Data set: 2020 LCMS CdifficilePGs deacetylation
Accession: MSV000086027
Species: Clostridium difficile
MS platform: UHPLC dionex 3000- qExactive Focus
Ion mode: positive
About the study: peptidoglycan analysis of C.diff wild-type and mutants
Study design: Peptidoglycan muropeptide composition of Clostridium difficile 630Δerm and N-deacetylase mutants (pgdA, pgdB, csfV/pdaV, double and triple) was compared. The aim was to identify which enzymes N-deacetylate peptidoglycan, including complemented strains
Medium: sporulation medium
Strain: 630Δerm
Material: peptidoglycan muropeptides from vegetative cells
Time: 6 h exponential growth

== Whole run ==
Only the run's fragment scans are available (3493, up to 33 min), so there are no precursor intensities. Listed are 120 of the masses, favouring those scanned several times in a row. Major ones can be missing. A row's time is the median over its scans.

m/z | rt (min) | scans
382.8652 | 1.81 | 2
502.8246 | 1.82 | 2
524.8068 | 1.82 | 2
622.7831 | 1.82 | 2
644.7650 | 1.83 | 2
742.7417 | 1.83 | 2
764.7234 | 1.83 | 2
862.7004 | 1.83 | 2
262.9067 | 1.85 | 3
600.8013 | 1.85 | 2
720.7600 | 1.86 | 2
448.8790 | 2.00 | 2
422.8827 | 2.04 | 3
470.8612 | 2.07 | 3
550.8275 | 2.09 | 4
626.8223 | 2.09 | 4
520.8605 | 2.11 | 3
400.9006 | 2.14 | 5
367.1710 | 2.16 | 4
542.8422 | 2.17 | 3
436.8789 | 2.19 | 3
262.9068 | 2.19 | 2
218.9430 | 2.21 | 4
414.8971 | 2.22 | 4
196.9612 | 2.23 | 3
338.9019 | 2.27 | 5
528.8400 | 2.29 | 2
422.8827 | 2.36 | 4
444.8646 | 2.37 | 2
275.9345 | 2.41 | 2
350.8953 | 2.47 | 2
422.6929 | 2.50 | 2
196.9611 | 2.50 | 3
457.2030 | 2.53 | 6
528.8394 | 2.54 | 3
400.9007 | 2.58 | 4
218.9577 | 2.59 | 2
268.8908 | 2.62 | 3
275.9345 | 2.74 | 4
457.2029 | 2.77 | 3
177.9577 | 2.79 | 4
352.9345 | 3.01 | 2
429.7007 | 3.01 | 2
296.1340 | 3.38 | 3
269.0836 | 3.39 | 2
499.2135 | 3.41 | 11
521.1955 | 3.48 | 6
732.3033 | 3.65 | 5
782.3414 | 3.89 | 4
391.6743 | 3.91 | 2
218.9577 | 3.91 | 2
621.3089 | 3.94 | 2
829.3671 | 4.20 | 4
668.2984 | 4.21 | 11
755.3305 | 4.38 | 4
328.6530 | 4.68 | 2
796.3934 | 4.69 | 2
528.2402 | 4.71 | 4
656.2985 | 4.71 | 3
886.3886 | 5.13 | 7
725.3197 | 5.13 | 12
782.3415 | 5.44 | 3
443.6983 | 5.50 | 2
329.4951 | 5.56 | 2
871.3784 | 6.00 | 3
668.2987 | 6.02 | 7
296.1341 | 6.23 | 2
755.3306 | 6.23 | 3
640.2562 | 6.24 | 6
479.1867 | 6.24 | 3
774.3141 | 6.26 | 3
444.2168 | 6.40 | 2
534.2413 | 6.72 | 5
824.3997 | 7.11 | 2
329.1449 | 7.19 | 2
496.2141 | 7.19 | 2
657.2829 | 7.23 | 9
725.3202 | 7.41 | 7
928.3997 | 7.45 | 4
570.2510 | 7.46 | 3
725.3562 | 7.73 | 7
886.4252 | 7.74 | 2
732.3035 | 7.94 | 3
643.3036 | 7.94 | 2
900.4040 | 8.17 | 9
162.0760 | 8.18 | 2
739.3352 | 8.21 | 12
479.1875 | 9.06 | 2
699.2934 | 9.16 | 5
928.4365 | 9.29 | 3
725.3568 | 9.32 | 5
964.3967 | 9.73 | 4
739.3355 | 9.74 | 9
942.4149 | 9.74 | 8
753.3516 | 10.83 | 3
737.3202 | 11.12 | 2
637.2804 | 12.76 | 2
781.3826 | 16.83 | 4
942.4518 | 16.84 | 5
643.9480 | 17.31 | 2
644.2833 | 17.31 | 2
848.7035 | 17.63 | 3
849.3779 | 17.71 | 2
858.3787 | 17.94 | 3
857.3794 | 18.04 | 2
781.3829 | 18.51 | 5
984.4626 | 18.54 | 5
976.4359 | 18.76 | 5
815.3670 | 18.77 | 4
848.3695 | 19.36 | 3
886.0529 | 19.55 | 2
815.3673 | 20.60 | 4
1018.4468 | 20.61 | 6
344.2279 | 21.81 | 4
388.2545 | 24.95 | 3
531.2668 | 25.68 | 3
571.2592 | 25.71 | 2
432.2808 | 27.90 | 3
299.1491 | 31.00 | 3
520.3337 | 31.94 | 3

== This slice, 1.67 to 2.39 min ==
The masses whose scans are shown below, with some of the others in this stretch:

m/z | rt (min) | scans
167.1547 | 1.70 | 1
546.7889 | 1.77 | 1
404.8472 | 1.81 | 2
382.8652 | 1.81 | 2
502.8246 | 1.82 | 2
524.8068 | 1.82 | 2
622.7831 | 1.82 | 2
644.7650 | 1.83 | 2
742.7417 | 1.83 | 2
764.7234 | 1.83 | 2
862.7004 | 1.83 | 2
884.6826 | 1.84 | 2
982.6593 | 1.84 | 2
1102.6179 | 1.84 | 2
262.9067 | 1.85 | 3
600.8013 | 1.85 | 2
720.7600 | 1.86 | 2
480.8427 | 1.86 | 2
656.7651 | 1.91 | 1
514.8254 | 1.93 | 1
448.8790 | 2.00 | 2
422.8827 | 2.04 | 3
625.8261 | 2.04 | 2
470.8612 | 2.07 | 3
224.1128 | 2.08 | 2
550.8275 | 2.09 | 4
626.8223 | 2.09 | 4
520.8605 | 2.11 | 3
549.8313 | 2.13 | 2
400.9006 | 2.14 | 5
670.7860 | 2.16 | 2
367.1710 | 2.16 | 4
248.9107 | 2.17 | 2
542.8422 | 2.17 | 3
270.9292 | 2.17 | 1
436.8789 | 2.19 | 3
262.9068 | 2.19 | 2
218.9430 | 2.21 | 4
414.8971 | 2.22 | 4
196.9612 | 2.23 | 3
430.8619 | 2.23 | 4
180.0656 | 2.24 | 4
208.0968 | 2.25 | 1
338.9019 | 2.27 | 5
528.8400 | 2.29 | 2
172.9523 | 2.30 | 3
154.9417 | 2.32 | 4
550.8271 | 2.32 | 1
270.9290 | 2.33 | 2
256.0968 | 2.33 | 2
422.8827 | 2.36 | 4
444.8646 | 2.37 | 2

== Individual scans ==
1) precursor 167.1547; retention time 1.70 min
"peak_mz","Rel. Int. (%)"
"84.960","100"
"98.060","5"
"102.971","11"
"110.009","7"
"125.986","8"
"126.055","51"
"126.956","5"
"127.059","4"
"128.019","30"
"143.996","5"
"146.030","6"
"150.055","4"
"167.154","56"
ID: Not annotated.

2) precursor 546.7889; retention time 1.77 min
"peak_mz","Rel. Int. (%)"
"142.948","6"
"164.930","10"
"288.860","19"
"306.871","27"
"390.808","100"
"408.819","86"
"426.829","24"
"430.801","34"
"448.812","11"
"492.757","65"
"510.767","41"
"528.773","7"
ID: Reads as inorganic or metal-containing ion.

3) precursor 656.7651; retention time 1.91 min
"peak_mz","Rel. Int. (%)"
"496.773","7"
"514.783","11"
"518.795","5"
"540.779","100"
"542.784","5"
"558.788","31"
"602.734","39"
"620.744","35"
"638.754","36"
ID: Reads as inorganic or metal-containing ion.

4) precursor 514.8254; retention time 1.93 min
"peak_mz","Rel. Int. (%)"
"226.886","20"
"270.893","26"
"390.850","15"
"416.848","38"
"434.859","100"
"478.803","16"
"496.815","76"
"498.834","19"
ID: Reads as inorganic or metal-containing ion.

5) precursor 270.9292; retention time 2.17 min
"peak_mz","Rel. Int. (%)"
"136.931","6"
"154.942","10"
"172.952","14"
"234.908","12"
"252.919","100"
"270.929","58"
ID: Reads as inorganic or metal-containing ion.

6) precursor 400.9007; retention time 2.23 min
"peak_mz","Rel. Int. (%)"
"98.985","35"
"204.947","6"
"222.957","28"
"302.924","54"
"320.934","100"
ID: Reads as inorganic or metal-containing ion.

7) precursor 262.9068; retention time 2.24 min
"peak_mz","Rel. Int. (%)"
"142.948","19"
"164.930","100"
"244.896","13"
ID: Reads as inorganic or metal-containing ion.

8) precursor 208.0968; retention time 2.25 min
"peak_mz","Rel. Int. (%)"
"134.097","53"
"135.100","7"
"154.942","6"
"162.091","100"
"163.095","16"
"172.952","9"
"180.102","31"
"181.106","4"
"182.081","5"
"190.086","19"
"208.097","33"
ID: C11H14NO3+; most likely C11H13NO3 as [M+H]+. No structure assigned.
Peak assignments:
  208.097 precursor
  190.086 C11H12NO2+ (loss of H2O)
  182.081 C9H12NO3+ (loss of C2H2)
  180.102 C10H14NO2+ (loss of CO)
  162.091 C10H12NO+ (loss of CH2O2)
  134.097 C9H12N+ (loss of C2H2O3)

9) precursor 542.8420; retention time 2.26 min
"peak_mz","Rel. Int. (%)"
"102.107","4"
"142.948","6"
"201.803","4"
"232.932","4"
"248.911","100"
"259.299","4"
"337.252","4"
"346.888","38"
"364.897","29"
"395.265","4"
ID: Reads as inorganic or metal-containing ion.

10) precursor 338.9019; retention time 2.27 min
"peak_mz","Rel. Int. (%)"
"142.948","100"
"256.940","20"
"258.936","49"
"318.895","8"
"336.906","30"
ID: Reads as inorganic or metal-containing ion.

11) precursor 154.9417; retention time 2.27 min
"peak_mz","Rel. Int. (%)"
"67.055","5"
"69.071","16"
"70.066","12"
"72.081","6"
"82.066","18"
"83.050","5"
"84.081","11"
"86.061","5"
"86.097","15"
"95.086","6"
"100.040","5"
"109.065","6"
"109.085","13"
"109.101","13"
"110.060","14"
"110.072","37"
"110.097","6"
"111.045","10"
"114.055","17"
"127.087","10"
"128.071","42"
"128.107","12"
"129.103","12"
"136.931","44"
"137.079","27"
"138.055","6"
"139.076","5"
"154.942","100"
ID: Mass differences fit H2O to 136.931.

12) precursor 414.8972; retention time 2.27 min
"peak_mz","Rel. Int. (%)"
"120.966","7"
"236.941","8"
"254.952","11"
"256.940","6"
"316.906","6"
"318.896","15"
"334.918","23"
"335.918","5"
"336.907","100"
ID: Reads as inorganic or metal-containing ion.

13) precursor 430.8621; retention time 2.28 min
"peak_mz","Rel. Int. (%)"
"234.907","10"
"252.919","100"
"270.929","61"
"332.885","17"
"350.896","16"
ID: Reads as inorganic or metal-containing ion.

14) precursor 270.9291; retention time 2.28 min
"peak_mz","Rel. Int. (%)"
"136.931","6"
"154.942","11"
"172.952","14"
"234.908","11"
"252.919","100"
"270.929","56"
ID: Reads as inorganic or metal-containing ion.

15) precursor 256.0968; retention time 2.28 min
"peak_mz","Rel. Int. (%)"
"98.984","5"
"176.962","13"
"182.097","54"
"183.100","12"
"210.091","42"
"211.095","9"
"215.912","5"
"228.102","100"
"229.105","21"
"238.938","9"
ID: Best ion formula, uncertain: C15H14NO3+.
Peak assignments:
  228.102 C14H14NO2+ (loss of CO)
  210.091 C14H12NO+ (loss of CH2O2)
  182.097 C13H12N+ (loss of C2H2O3)

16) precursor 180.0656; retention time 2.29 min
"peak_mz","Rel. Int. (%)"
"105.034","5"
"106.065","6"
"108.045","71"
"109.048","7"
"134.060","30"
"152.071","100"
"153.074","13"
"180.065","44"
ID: C9H10NO3+; most likely C9H9NO3 as [M+H]+. No structure assigned.
Peak assignments:
  180.065 precursor
  152.071 C8H10NO2+ (loss of CO)
  134.060 C8H8NO+ (loss of CH2O2)
  108.045 C6H6NO+ (loss of C3H4O2)
  106.065 C7H8N+ (loss of C2H2O3)
  105.034 C7H5O+ (loss of C2H5NO2)

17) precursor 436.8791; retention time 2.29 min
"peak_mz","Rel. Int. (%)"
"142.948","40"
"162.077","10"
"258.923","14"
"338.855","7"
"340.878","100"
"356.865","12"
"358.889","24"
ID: Reads as inorganic or metal-containing ion.

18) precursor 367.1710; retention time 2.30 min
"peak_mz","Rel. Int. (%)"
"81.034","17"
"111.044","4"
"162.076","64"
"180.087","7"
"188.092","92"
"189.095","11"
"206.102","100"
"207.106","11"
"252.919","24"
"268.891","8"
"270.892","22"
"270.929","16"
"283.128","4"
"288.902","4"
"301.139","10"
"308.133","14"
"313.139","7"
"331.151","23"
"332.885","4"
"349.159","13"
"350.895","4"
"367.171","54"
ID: Best ion formula, uncertain: C14H27N2O9+.
Peak assignments:
  367.171 precursor
  331.151 C14H23N2O7+ (loss of 2 H2O)
  301.139 C13H21N2O6+
  283.128 C13H19N2O5+
  206.102 C8H16NO5+
  188.092 C8H14NO4+
  180.087 C6H14NO5+
  162.076 C6H12NO4+
  111.044 C6H7O2+
  81.034 C5H5O+

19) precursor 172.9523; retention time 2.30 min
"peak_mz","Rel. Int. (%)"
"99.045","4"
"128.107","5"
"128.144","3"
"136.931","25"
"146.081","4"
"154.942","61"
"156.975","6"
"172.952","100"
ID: Mass differences fit H2O to 154.942, 2 H2O to 136.931.

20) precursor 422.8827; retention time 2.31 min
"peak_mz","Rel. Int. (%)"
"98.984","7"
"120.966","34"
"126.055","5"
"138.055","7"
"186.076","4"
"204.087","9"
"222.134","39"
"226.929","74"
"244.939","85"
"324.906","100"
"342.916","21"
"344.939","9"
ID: Reads as inorganic or metal-containing ion.

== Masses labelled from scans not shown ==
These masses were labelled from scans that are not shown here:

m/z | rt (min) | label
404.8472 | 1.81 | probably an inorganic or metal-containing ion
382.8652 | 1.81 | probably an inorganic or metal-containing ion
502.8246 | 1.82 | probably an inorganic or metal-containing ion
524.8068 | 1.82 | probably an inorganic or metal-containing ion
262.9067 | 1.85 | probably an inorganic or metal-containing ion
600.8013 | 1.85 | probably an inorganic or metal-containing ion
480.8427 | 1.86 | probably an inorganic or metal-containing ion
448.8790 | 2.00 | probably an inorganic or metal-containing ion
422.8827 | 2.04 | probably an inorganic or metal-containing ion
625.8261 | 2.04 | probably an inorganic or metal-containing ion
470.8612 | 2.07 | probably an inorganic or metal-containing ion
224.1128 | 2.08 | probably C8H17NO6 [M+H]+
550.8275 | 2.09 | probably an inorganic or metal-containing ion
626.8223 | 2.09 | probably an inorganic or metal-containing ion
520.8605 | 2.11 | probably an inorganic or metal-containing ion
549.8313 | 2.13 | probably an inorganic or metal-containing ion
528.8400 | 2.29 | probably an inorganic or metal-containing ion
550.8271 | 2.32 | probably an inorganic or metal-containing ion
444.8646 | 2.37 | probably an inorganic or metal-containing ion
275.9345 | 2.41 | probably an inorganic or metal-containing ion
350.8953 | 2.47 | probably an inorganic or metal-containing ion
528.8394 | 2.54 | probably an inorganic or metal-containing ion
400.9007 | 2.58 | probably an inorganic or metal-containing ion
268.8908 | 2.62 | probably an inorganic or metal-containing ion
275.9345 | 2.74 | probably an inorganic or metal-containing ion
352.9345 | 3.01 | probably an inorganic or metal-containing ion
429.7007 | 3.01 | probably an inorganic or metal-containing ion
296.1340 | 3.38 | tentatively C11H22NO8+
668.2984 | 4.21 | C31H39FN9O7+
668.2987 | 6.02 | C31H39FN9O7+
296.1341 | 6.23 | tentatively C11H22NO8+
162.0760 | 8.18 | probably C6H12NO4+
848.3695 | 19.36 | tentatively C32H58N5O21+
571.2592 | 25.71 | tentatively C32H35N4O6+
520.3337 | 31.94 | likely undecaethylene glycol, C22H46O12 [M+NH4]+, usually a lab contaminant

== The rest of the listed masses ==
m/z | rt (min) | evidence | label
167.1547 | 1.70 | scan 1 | unassigned
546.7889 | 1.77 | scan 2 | probably an inorganic or metal-containing ion
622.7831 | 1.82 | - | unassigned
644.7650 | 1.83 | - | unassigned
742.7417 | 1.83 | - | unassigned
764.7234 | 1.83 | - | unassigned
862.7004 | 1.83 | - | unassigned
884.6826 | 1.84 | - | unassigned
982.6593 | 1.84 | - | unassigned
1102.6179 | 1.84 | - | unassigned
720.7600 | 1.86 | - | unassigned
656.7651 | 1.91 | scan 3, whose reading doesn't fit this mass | unassigned
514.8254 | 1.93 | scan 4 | probably an inorganic or metal-containing ion
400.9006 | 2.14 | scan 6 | probably an inorganic or metal-containing ion
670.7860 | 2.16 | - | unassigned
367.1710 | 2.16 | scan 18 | tentatively C14H27N2O9+
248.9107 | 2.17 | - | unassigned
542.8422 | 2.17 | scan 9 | probably an inorganic or metal-containing ion
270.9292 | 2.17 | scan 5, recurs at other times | probably an inorganic or metal-containing ion (perhaps background, or a peak's tail)
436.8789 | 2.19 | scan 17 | probably an inorganic or metal-containing ion
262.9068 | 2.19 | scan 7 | probably an inorganic or metal-containing ion
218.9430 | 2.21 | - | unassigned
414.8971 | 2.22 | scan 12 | probably an inorganic or metal-containing ion
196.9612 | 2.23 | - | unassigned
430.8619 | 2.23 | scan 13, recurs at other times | probably an inorganic or metal-containing ion (perhaps background, or a peak's tail)
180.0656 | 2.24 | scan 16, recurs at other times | probably C9H9NO3 [M+H]+ (perhaps background, or a peak's tail)
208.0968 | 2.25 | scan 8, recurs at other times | probably C11H13NO3 [M+H]+ (perhaps background, or a peak's tail)
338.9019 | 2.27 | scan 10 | probably an inorganic or metal-containing ion
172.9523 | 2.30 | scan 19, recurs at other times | unassigned (perhaps background, or a peak's tail)
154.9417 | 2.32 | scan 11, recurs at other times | unassigned (perhaps background, or a peak's tail)
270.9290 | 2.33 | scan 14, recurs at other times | probably an inorganic or metal-containing ion (perhaps background, or a peak's tail)
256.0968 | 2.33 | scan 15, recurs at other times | tentatively C15H14NO3+ (perhaps background, or a peak's tail)
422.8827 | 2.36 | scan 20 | probably an inorganic or metal-containing ion
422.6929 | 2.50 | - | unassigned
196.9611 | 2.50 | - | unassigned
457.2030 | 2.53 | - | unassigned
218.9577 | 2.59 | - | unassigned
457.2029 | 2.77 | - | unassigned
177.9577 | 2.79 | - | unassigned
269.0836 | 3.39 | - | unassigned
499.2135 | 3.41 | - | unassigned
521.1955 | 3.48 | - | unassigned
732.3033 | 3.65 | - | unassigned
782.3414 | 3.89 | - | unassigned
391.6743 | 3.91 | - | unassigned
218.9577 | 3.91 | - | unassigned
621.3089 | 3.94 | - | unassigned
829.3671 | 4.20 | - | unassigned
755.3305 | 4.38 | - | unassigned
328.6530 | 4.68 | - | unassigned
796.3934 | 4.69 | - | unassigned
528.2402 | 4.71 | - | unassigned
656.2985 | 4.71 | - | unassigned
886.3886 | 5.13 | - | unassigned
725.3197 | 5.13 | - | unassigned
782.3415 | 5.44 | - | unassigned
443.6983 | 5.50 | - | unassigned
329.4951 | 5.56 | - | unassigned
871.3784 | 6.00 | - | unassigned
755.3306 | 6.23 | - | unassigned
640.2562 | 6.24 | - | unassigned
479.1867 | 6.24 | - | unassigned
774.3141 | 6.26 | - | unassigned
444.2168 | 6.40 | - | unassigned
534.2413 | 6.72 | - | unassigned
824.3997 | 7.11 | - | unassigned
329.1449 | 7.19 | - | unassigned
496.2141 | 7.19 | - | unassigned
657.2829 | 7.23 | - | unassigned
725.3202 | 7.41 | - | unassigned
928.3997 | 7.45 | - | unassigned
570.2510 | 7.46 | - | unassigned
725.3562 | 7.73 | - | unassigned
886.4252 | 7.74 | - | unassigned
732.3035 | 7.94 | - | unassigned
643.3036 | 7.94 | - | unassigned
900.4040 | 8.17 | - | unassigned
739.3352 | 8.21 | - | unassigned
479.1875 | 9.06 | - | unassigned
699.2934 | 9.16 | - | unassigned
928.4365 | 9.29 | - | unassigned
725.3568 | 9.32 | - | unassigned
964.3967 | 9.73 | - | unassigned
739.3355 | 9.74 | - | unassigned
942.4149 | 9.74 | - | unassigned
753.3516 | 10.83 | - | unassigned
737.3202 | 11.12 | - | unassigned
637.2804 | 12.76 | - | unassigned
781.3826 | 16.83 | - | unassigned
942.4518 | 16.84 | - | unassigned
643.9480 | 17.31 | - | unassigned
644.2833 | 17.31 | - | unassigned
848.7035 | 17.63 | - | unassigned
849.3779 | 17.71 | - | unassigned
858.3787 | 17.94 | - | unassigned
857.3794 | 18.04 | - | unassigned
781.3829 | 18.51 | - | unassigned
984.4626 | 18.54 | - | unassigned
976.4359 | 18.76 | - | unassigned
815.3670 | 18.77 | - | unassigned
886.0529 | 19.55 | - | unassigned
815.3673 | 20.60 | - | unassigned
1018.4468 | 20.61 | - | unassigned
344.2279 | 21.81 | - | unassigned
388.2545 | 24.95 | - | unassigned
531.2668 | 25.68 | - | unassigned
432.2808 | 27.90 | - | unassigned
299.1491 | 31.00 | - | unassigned